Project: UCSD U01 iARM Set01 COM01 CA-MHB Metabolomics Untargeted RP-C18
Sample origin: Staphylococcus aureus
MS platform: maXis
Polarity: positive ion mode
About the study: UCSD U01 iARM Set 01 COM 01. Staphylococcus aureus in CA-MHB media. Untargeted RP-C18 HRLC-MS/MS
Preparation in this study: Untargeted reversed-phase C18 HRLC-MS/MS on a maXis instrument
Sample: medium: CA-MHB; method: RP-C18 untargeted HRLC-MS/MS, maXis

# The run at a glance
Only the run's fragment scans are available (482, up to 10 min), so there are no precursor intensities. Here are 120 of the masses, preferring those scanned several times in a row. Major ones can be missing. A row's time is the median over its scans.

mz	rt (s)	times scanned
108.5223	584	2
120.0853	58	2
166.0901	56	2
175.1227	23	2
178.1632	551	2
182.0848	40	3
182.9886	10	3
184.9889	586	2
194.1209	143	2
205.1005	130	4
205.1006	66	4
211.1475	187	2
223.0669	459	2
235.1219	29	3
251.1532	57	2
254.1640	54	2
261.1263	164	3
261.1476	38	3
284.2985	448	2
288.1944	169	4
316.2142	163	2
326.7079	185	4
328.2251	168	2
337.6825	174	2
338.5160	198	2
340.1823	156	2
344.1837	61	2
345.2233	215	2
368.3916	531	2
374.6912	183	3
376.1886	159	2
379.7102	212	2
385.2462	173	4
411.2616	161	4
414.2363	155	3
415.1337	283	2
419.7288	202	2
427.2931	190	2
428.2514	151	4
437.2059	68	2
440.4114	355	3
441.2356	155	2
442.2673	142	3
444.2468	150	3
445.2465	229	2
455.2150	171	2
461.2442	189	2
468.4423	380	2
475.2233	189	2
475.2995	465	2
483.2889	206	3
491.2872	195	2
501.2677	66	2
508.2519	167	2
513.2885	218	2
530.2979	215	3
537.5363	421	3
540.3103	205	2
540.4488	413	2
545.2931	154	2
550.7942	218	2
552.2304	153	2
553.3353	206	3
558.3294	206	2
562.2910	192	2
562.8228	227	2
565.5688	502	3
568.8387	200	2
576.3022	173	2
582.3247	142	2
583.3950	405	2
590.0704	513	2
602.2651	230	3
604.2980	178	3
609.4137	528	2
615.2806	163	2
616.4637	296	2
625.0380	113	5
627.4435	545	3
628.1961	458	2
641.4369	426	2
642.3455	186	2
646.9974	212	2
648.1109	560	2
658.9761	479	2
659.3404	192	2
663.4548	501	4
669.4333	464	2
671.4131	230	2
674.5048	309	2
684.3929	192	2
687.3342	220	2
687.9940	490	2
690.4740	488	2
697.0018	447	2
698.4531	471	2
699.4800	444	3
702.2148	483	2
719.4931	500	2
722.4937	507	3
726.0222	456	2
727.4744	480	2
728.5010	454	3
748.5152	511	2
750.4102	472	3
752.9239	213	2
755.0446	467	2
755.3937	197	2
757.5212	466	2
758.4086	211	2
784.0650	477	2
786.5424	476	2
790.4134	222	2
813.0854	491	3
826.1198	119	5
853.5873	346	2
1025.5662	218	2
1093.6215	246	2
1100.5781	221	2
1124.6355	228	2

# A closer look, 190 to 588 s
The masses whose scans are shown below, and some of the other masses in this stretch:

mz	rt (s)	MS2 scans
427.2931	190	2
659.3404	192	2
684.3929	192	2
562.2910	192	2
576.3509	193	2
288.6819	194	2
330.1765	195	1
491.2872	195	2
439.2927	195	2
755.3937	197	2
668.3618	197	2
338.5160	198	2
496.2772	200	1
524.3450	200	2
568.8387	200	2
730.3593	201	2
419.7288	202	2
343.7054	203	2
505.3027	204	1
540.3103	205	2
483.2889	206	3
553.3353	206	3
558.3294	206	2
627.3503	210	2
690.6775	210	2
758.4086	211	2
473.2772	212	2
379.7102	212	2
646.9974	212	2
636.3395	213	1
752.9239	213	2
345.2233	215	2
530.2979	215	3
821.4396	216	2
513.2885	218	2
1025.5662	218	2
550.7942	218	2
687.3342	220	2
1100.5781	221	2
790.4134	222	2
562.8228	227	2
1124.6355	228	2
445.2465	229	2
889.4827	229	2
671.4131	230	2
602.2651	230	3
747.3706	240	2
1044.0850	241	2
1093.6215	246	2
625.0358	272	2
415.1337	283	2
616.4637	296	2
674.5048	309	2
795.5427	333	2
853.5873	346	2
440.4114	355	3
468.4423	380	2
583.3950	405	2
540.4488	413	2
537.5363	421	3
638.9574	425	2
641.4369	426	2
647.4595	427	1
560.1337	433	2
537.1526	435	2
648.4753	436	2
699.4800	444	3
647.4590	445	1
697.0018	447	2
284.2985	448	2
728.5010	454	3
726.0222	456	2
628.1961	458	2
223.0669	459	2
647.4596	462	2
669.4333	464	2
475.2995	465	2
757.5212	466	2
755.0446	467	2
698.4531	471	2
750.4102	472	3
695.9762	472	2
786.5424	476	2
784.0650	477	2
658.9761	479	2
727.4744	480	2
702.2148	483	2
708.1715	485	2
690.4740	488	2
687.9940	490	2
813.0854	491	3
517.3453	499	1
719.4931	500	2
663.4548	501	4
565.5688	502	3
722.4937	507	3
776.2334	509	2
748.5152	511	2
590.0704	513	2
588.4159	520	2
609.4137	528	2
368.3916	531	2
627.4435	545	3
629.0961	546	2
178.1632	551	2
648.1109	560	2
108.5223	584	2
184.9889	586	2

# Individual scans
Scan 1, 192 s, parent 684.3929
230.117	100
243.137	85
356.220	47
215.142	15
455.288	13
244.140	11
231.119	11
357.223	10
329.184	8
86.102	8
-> C31H54N7O10+; most likely C31H53N7O10 as [M+H]+. No structure assigned. Estimated probability 0.94. Class: Carboxylic acids and derivatives.

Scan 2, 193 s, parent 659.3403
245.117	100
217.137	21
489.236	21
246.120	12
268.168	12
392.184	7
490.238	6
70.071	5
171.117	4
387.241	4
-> [M+H]+ of C32H46N6O9; probably CC(NC(=O)C(N)C(C)C)C(=O)N1CCCC1C(=O)NC(Cc1ccccc1)C(=O)N1CCCC1C(=O)NC(CCC(=O)O)C(=O)O or a near isomer. Estimated probability 0.80. Class: Carboxylic acids and derivatives.

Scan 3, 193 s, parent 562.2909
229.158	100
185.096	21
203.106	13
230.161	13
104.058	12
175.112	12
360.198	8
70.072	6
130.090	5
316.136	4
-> C24H44N5O8S+; most likely C24H43N5O8S as [M+H]+. No structure assigned. Estimated probability 0.90.

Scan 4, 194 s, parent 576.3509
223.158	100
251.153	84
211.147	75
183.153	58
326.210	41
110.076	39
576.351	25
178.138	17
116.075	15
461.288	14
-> C28H46N7O6+; most likely C28H45N7O6 as [M+H]+. No structure assigned. Estimated probability 1.00.
Candidates for C28H45N7O6 [M+H]+, with the chance of each: CC(C)CC(NC(=O)C1CCCN1C(=O)C(CC(C)C)NC(=O)C(N)Cc1cnc[nH]1)C(=O)N1CCCC1C(=O)O 13% | CCC(C)C(NC(=O)C1CCCN1C(=O)C(NC(=O)C(N)Cc1cnc[nH]1)C(C)CC)C(=O)N1CCCC1C(=O)O (in silico) 4% | CCC(C)C(NC(=O)C(N)Cc1cnc[nH]1)C(=O)N1CCCC1C(=O)NC(CC(C)C)C(=O)N1CCCC1C(=O)O (in silico) 3% | something else 80%

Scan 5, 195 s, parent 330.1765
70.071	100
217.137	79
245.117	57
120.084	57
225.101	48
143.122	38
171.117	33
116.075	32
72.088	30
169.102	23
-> Not annotated.

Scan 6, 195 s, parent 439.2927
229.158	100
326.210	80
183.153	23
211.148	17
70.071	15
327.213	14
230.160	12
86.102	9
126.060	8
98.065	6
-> C22H39N4O5+; most likely C22H38N4O5 as [M+H]+. No structure assigned. Estimated probability 0.98.
Candidates for C22H38N4O5 [M+H]+, with the chance of each: CC(C)CC(N)C(=O)N1CCCC1C(=O)N1CCCC1C(=O)NC(CC(C)C)C(=O)O 9% | CCC(C)C(N)C(=O)N1CCCC1C(=O)N1CCCC1C(=O)NC(CC(C)C)C(=O)O (in silico) 7% | CCC(C)C(NC(=O)C1CCCN1C(=O)C1CCCN1C(=O)C(N)CC(C)C)C(=O)O (in silico) 4% | CCC(C)C(N)C(=O)N1CCCC1C(=O)N1CCCC1C(=O)NC(C(=O)O)C(C)CC (in silico) 4% | something else 76%

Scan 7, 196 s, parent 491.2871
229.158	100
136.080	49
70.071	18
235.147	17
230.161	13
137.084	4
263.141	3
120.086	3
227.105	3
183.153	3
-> The ion is C25H39N4O6+. Estimated probability 0.99. Class: Carboxylic acids and derivatives.

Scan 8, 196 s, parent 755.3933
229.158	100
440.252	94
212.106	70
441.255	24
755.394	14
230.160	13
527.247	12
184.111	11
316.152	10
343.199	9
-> C33H55N8O12+; most likely C33H54N8O12 as [M+H]+. No structure assigned. Estimated probability 0.85.

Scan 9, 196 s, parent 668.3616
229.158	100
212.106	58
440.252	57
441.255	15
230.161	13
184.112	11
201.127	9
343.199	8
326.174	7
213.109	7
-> C30H50N7O10+; most likely C30H49N7O10 as [M+H]+. No structure assigned. Estimated probability 1.00.

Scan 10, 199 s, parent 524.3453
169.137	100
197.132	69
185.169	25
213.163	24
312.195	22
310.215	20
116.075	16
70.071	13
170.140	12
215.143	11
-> C26H46N5O6+; most likely C26H45N5O6 as [M+H]+. No structure assigned.

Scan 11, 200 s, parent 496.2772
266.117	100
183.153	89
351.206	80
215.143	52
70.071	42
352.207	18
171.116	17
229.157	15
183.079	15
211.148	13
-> C23H38N5O7+; most likely C23H37N5O7 as [M+H]+. No structure assigned. This scan alone may not settle the call. Estimated probability 0.81.

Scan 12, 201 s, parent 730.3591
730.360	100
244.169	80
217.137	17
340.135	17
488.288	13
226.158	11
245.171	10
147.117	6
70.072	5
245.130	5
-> C35H52N7O8S+; most likely C35H51N7O8S as [M+H]+. No structure assigned. Estimated probability 0.96.
Candidates for C35H51N7O8S [M+H]+, with the chance of each: CSCCC(NC(=O)C1CCC(=O)N1)C(=O)N1CCCC1C(=O)NC(Cc1ccccc1)C(=O)N1CCCC1C(=O)NC(CCCCN)C(=O)O (in silico) 23% | something else 77%

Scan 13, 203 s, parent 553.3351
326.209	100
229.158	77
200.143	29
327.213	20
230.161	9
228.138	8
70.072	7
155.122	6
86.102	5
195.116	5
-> Tentatively CCC(C)C(NC(=O)C(N)CC(N)=O)C(=O)N1CCCC1C(=O)N1CCCC1C(=O)NC(CC(C)C)C(=O)O or a related isomer (C26H44N6O7, [M+H]+). Estimated probability 0.52. Class: Polypeptides.

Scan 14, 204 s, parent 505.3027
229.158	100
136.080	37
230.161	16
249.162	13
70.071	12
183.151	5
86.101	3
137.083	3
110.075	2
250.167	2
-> Tentatively CCC(C)C(NC(=O)C1CCCN1C(=O)C(NC(=O)C(N)Cc1ccc(O)cc1)C(C)CC)C(=O)O or a related isomer (C26H40N4O6, [M+H]+). Estimated probability 0.53.
Candidates for C26H40N4O6 [M+H]+, with the chance of each: CCC(C)C(NC(=O)C1CCCN1C(=O)C(NC(=O)C(N)Cc1ccc(O)cc1)C(C)CC)C(=O)O 38% | CCC(C)C(NC(=O)C1CCCN1C(=O)C(CC(C)C)NC(=O)C(N)Cc1ccc(O)cc1)C(=O)O (in silico) 3% | CCC(C)C(NC(=O)C(N)Cc1ccc(O)cc1)C(=O)N1CCCC1C(=O)NC(CC(C)C)C(=O)O (in silico) 3% | something else 56%

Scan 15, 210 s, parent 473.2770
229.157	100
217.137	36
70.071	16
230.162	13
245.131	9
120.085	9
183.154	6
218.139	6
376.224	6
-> C25H37N4O5+; most likely C25H36N4O5 as [M+H]+. No structure assigned. Estimated probability 0.99. Class: Polypeptides.
Candidates for C25H36N4O5 [M+H]+, with the chance of each: CCC(C)C(NC(=O)C1CCCN1C(=O)C(Cc1ccccc1)NC(=O)C1CCCN1)C(=O)O (in silico) 19% | CC(C)CC(NC(=O)C1CCCN1C(=O)C(Cc1ccccc1)NC(=O)C1CCCN1)C(=O)O (in silico) 3% | something else 78%

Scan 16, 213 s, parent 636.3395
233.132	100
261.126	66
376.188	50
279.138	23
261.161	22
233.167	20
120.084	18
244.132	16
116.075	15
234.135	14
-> C34H46N5O7+; most likely C34H45N5O7 as [M+H]+. No structure assigned. Estimated probability 0.98.
Candidates for C34H45N5O7 [M+H]+, with the chance of each: CCC(C)C(NC(=O)C(N)Cc1ccccc1)C(=O)N1CCCC1C(=O)NC(Cc1ccc(O)cc1)C(=O)N1CCCC1C(=O)O (in silico) 7% | CC(C)CC(NC(=O)C(N)Cc1ccccc1)C(=O)N1CCCC1C(=O)NC(Cc1ccc(O)cc1)C(=O)N1CCCC1C(=O)O (in silico) 5% | something else 88%

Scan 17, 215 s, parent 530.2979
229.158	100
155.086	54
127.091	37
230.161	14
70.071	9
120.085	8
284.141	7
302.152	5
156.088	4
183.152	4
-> C27H40N5O6+; most likely C27H39N5O6 as [M+H]+. No structure assigned. Estimated probability 0.98. Class: Polypeptides.
Candidates for C27H39N5O6 [M+H]+, with the chance of each: CCC(C)C(NC(=O)C1CCCN1C(=O)C(Cc1ccccc1)NC(=O)C1CCCN1C(=O)CN)C(=O)O 49% | CC(C)CC(NC(=O)C1CCCN1C(=O)C(Cc1ccccc1)NC(=O)C1CCCN1C(=O)CN)C(=O)O 21% | something else 30%

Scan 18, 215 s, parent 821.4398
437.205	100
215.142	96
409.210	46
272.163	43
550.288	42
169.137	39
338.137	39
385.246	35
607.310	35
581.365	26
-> C38H61N8O12+; most likely C38H60N8O12 as [M+H]+. No structure assigned. Estimated probability 0.93. Class: Polypeptides.
Candidates for C38H60N8O12 [M+H]+, with the chance of each: CC(C)CC(NC(=O)C(NC(=O)C1CCCN1C(=O)C(CCC(=O)O)NC(=O)C1CCC(=O)N1)C(C)C)C(=O)NCC(=O)N1CCCC1C(=O)NC(C(=O)O)C(C)C (in silico) 20% | something else 80%

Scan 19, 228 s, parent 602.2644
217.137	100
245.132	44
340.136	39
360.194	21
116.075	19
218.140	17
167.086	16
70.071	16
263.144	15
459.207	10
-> C29H40N5O7S+; most likely C29H39N5O7S as [M+H]+. No structure assigned. Estimated probability 0.97.
Candidates for C29H39N5O7S [M+H]+, with the chance of each: CSCCC(NC(=O)C1CCC(=O)N1)C(=O)N1CCCC1C(=O)NC(Cc1ccccc1)C(=O)N1CCCC1C(=O)O (in silico) 22% | something else 78%

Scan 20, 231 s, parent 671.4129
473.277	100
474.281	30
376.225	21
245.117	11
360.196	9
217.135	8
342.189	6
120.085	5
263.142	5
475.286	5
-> Tentatively CC(C)CC(NC(=O)C(Cc1ccccc1)NC(=O)C1CCCN1C(=O)C1CCCN1C(=O)C(NC(=O)C(N)C(C)C)C(C)C)C(=O)O or a related isomer (C35H54N6O7, [M+H]+). Estimated probability 0.56. Class: Polypeptides.

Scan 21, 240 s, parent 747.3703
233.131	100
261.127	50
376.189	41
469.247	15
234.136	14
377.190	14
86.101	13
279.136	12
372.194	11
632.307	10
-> C39H51N6O9+; most likely C39H50N6O9 as [M+H]+. No structure assigned. Estimated probability 0.95. Class: Polypeptides.

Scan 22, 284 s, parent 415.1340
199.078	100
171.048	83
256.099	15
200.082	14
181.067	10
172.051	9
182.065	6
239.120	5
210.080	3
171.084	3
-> [M+H]+, C21H22N2O5S, CCOc1ccc2ccccc2c1C(=O)NC1C(=O)N2C1SC(C)(C)C2C(=O)O, nafcillin [level 2]

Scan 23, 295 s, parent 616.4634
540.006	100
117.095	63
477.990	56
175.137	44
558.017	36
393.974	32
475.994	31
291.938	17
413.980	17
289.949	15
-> Tentative composition C30H66NO11+. This scan alone may not settle the call. Much of the strong signal is not assigned to this ion.

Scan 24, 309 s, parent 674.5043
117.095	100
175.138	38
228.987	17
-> The ion is C33H72NO12+. This scan alone may not settle the call. Much of the strong signal is not assigned to this ion.

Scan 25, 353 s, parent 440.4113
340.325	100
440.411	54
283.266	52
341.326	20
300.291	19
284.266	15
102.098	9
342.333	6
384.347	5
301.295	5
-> The ion is C27H54NO3+. This scan alone may not settle the call.

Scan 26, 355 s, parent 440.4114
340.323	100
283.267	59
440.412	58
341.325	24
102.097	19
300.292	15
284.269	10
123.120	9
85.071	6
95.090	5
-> C27H54NO3+; most likely C27H53NO3 as [M+H]+. No structure assigned. This scan alone may not settle the call. Estimated probability 0.91.
Candidates for C27H53NO3 [M+H]+, with the chance of each: CCCCCCCCCCCCCCCC(=O)OCCN1C(C)(C)CC(O)CC1(C)C (in silico) 18% | something else 82%

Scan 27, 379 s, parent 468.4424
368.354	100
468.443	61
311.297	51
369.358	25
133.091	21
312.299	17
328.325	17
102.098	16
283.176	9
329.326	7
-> Tentatively CCCCCCCCCCCCCCCCCC(=O)OCCN1C(C)(C)CC(O)CC1(C)C or a related isomer (C29H57NO3, [M+H]+). Estimated probability 0.61. Class: Fatty Acyls.

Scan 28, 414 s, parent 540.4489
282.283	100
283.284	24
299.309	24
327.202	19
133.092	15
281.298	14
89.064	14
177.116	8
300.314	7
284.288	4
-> Tentative composition C28H62NO8+. Much of the strong signal is not assigned to this ion.

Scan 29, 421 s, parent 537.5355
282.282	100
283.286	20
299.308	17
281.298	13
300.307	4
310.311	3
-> The ion is C34H69N2O2+. This scan alone may not settle the call. Much of the strong signal is not assigned to this ion.

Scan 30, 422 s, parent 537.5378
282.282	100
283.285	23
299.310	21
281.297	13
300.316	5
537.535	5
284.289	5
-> The ion is C34H69N2O2+. This scan alone may not settle the call. Much of the strong signal is not assigned to this ion.

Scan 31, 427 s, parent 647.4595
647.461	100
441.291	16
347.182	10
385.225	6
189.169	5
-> Tentatively Irgafos 168, CC(C)(C)c1ccc(OP(Oc2ccc(C(C)(C)C)cc2C(C)(C)C)Oc2ccc(C(C)(C)C)cc2C(C)(C)C)c(C(C)(C)C)c1 or a related isomer (C42H63O3P, [M+H]+). Estimated probability 0.60. Class: Benzene and substituted derivatives.
Candidates for C42H63O3P [M+H]+, with the chance of each: Irgafos 168, CC(C)(C)c1ccc(OP(Oc2ccc(C(C)(C)C)cc2C(C)(C)C)Oc2ccc(C(C)(C)C)cc2C(C)(C)C)c(C(C)(C)C)c1 39% | tris(3,5-ditert-butylphenyl) phosphite, CC(C)(C)c1cc(OP(Oc2cc(C(C)(C)C)cc(C(C)(C)C)c2)Oc2cc(C(C)(C)C)cc(C(C)(C)C)c2)cc(C(C)(C)C)c1 6% | tris(2,6-ditert-butylphenyl) phosphite, CC(C)(C)c1cccc(C(C)(C)C)c1OP(Oc1c(C(C)(C)C)cccc1C(C)(C)C)Oc1c(C(C)(C)C)cccc1C(C)(C)C 4% | something else 51%

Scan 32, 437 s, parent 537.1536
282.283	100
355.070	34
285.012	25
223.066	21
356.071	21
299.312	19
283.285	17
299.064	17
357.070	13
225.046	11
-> Reads as siloxane background ion. This scan alone may not settle the call. Estimated probability 0.90.

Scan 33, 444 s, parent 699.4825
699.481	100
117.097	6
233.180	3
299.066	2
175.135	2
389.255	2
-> Reads as siloxane background ion. This scan alone may not settle the call. Estimated probability 0.91.

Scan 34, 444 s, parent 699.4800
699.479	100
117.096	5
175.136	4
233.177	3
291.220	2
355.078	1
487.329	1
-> Reads as siloxane background ion. This scan alone may not settle the call. Estimated probability 0.89.

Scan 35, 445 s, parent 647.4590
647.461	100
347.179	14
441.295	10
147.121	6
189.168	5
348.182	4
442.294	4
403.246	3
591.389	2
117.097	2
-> C42H64O3P+; most likely C42H63O3P as [M+H]+. No structure assigned. Estimated probability 0.79. Class: Benzene and substituted derivatives. This scan alone may not settle the call.
Candidates for C42H63O3P [M+H]+, with the chance of each: Irgafos 168, CC(C)(C)c1ccc(OP(Oc2ccc(C(C)(C)C)cc2C(C)(C)C)Oc2ccc(C(C)(C)C)cc2C(C)(C)C)c(C(C)(C)C)c1 30% | tris(2,6-ditert-butylphenyl) phosphite, CC(C)(C)c1cccc(C(C)(C)C)c1OP(Oc1c(C(C)(C)C)cccc1C(C)(C)C)Oc1c(C(C)(C)C)cccc1C(C)(C)C 6% | CC(C)C(c1ccccc1)(C(C)(C)C)P(=O)(Oc1ccc(C(C)(C)C)cc1C(C)(C)C)Oc1ccc(C(C)(C)C)cc1C(C)(C)C 3% | something else 61%

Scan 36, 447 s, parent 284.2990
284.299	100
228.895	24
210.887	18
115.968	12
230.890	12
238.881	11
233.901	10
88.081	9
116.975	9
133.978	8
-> Reads as inorganic or metal-containing ion. Estimated probability 0.80.

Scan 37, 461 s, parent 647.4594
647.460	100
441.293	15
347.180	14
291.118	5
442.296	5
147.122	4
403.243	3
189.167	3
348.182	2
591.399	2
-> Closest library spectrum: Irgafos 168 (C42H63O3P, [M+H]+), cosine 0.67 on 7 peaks; too weak to name it.

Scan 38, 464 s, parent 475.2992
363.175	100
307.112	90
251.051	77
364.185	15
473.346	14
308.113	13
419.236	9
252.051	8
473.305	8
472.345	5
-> C28H44O4P+; most likely C28H43O4P as [M+H]+. No structure assigned. Estimated probability 0.88.

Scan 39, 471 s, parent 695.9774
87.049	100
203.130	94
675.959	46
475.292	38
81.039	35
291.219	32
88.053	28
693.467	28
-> Level 4: C22H15BrF3N7O9 | [M+K]+.

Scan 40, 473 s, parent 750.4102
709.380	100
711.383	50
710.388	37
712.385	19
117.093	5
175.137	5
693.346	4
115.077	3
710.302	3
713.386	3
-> Tentative formulas, best first: C39H60NO13+ 0.10.

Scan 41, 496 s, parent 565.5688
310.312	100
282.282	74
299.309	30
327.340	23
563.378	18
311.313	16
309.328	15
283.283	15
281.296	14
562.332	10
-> [M+H]+ of C36H72N2O2; probably N-[2-(hexadecanoylamino)ethyl]octadecanamide, CCCCCCCCCCCCCCCCCC(=O)NCCNC(=O)CCCCCCCCCCCCCCC or a near isomer. Estimated probability 0.73. Class: Fatty Acyls.

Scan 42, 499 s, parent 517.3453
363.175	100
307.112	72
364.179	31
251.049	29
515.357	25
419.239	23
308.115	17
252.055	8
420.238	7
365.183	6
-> C31H50O4P+; most likely C31H49O4P as [M+H]+. No structure assigned. Estimated probability 0.95. Class: Organic phosphoric acids and derivatives.
Candidates for C31H49O4P [M+H]+, with the chance of each: CC(C)OP(=O)(Oc1ccc(C(C)(C)C)cc1C(C)(C)C)Oc1ccc(C(C)(C)C)cc1C(C)(C)C (in silico) 14% | CCCOP(=O)(Oc1ccc(C(C)(C)C)cc1C(C)(C)C)Oc1ccc(C(C)(C)C)cc1C(C)(C)C (in silico) 6% | something else 80%

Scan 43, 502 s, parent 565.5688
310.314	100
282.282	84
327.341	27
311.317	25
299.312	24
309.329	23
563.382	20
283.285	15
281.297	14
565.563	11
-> Tentative composition C36H73N2O2+. This scan alone may not settle the call.

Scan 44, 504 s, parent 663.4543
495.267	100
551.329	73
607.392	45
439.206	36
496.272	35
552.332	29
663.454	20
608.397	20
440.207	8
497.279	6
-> Neutral formula C42H63O4P ([M+H]+); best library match Tris(2,4-di-tert-butylphenyl)phosphate, SMILES CC(C)(C)c1ccc(OP(=O)(Oc2ccc(C(C)(C)C)cc2C(C)(C)C)Oc2ccc(C(C)(C)C)cc2C(C)(C)C)c(C(C)(C)C)c1. (Organic acids and derivatives > Organic phosphoric acids and derivatives)

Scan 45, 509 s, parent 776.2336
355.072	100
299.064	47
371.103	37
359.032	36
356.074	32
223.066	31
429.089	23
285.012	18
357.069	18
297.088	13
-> Reads as siloxane background ion. Estimated probability 0.95.

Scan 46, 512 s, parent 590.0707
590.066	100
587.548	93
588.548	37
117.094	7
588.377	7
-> Reads as inorganic or metal-containing ion. Estimated probability 0.80.

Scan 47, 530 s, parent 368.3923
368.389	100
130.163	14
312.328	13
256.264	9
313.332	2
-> C24H50NO+; most likely C24H49NO as [M+H]+. No structure assigned. Estimated probability 0.99. Class: Fatty Acyls.
Candidates for C24H49NO [M+H]+, with the chance of each: N,N-dibutylhexadecanamide, CCCCCCCCCCCCCCCC(=O)N(CCCC)CCCC 29% | CCCCCCCCCCCCCCCC(=O)N(CC(C)C)CC(C)C (in silico) 10% | something else 61%

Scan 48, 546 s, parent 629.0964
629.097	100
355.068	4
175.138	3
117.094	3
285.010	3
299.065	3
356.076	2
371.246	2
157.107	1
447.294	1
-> Reads as siloxane background ion. This scan alone may not settle the call. Estimated probability 0.92.

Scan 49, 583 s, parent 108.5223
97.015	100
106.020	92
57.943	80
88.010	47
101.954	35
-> Reads as inorganic or metal-containing ion. This scan alone may not settle the call. Estimated probability 0.78.

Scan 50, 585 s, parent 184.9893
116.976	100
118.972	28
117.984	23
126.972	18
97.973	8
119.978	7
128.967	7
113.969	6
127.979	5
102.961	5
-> Reads as inorganic or metal-containing ion. Estimated probability 0.80.

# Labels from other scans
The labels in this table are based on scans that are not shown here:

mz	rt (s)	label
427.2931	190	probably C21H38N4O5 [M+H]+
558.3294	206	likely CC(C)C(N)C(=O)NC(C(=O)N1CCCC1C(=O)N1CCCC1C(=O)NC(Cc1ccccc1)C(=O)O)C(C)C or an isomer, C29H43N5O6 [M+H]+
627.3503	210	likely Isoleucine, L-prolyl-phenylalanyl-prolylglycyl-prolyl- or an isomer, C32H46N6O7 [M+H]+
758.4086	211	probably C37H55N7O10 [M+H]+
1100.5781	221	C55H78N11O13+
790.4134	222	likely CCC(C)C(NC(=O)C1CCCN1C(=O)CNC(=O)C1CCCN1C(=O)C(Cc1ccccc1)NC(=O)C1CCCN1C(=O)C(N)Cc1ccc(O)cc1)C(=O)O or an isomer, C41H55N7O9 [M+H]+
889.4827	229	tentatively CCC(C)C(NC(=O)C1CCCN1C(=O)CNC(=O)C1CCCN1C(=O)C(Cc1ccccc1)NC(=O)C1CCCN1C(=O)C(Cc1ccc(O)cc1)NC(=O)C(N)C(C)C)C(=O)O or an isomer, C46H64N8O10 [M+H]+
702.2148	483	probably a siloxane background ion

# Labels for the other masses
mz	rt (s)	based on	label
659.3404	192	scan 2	likely CC(NC(=O)C(N)C(C)C)C(=O)N1CCCC1C(=O)NC(Cc1ccccc1)C(=O)N1CCCC1C(=O)NC(CCC(=O)O)C(=O)O or an isomer, C32H46N6O9 [M+H]+
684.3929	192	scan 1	probably C31H53N7O10 [M+H]+
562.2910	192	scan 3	probably C24H43N5O8S [M+H]+
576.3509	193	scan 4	probably C28H45N7O6 [M+H]+
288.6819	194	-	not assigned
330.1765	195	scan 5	not assigned
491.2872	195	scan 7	C25H39N4O6+
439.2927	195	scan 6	probably C22H38N4O5 [M+H]+
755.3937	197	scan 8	probably C33H54N8O12 [M+H]+
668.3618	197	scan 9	probably C30H49N7O10 [M+H]+
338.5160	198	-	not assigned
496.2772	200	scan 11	probably C23H37N5O7 [M+H]+
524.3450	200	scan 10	probably C26H45N5O6 [M+H]+
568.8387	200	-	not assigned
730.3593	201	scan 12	probably C35H51N7O8S [M+H]+
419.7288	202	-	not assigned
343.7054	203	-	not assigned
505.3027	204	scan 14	tentatively CCC(C)C(NC(=O)C1CCCN1C(=O)C(NC(=O)C(N)Cc1ccc(O)cc1)C(C)CC)C(=O)O or an isomer, C26H40N4O6 [M+H]+
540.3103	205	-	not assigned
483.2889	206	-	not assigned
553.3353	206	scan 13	tentatively CCC(C)C(NC(=O)C(N)CC(N)=O)C(=O)N1CCCC1C(=O)N1CCCC1C(=O)NC(CC(C)C)C(=O)O or an isomer, C26H44N6O7 [M+H]+
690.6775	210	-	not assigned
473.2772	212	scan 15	probably C25H36N4O5 [M+H]+
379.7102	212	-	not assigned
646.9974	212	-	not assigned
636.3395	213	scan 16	probably C34H45N5O7 [M+H]+
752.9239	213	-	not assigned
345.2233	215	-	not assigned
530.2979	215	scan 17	probably C27H39N5O6 [M+H]+
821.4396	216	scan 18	probably C38H60N8O12 [M+H]+
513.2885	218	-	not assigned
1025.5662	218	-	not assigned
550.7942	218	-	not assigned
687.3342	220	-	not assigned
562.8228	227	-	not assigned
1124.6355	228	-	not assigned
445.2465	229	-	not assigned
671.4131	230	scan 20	tentatively CC(C)CC(NC(=O)C(Cc1ccccc1)NC(=O)C1CCCN1C(=O)C1CCCN1C(=O)C(NC(=O)C(N)C(C)C)C(C)C)C(=O)O or an isomer, C35H54N6O7 [M+H]+
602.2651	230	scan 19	probably C29H39N5O7S [M+H]+
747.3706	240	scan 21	probably C39H50N6O9 [M+H]+
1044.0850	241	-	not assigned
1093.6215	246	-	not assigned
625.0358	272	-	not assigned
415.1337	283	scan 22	putatively nafcillin, C21H22N2O5S [M+H]+
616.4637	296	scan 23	tentatively C30H66NO11+ (the spectrum may be mixed)
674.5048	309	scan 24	probably C33H72NO12+ (the spectrum may be mixed)
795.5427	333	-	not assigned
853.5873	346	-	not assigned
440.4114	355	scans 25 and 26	probably C27H53NO3 [M+H]+
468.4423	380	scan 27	tentatively CCCCCCCCCCCCCCCCCC(=O)OCCN1C(C)(C)CC(O)CC1(C)C or an isomer, C29H57NO3 [M+H]+, usually a lab contaminant
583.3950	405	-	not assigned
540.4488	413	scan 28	tentatively C28H62NO8+ (the spectrum may be mixed)
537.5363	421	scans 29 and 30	probably C34H69N2O2+ (the spectrum may be mixed)
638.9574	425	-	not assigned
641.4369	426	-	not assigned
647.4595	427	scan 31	tentatively Irgafos 168 or an isomer, C42H63O3P [M+H]+, usually a lab contaminant
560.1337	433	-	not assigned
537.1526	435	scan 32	probably a siloxane background ion
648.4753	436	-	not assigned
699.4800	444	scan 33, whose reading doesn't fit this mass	not assigned
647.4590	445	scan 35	probably C42H63O3P [M+H]+
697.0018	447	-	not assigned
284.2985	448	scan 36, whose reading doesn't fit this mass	not assigned
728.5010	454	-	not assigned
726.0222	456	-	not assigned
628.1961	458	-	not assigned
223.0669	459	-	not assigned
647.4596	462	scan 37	not assigned
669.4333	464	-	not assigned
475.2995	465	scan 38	probably C28H43O4P [M+H]+
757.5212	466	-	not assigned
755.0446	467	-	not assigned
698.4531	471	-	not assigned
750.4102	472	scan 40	not assigned
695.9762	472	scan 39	probably C22H15BrF3N7O9 [M+K]+
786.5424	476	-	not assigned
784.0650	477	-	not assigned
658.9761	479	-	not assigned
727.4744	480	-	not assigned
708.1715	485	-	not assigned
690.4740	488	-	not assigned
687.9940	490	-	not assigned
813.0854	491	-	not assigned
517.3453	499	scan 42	probably C31H49O4P [M+H]+
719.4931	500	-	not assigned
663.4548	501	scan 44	putatively Tris(2,4-di-tert-butylphenyl)phosphate, C42H63O4P [M+H]+, usually a lab contaminant
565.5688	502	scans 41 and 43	likely N-[2-(hexadecanoylamino)ethyl]octadecanamide or an isomer, C36H72N2O2 [M+H]+, usually a lab contaminant
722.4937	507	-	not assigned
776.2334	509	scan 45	probably a siloxane background ion
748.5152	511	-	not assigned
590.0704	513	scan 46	probably an inorganic or metal-containing ion
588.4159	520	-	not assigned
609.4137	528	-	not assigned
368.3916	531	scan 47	probably C24H49NO [M+H]+
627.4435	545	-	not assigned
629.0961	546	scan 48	probably a siloxane background ion
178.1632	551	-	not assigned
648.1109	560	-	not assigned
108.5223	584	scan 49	probably an inorganic or metal-containing ion
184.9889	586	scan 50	probably an inorganic or metal-containing ion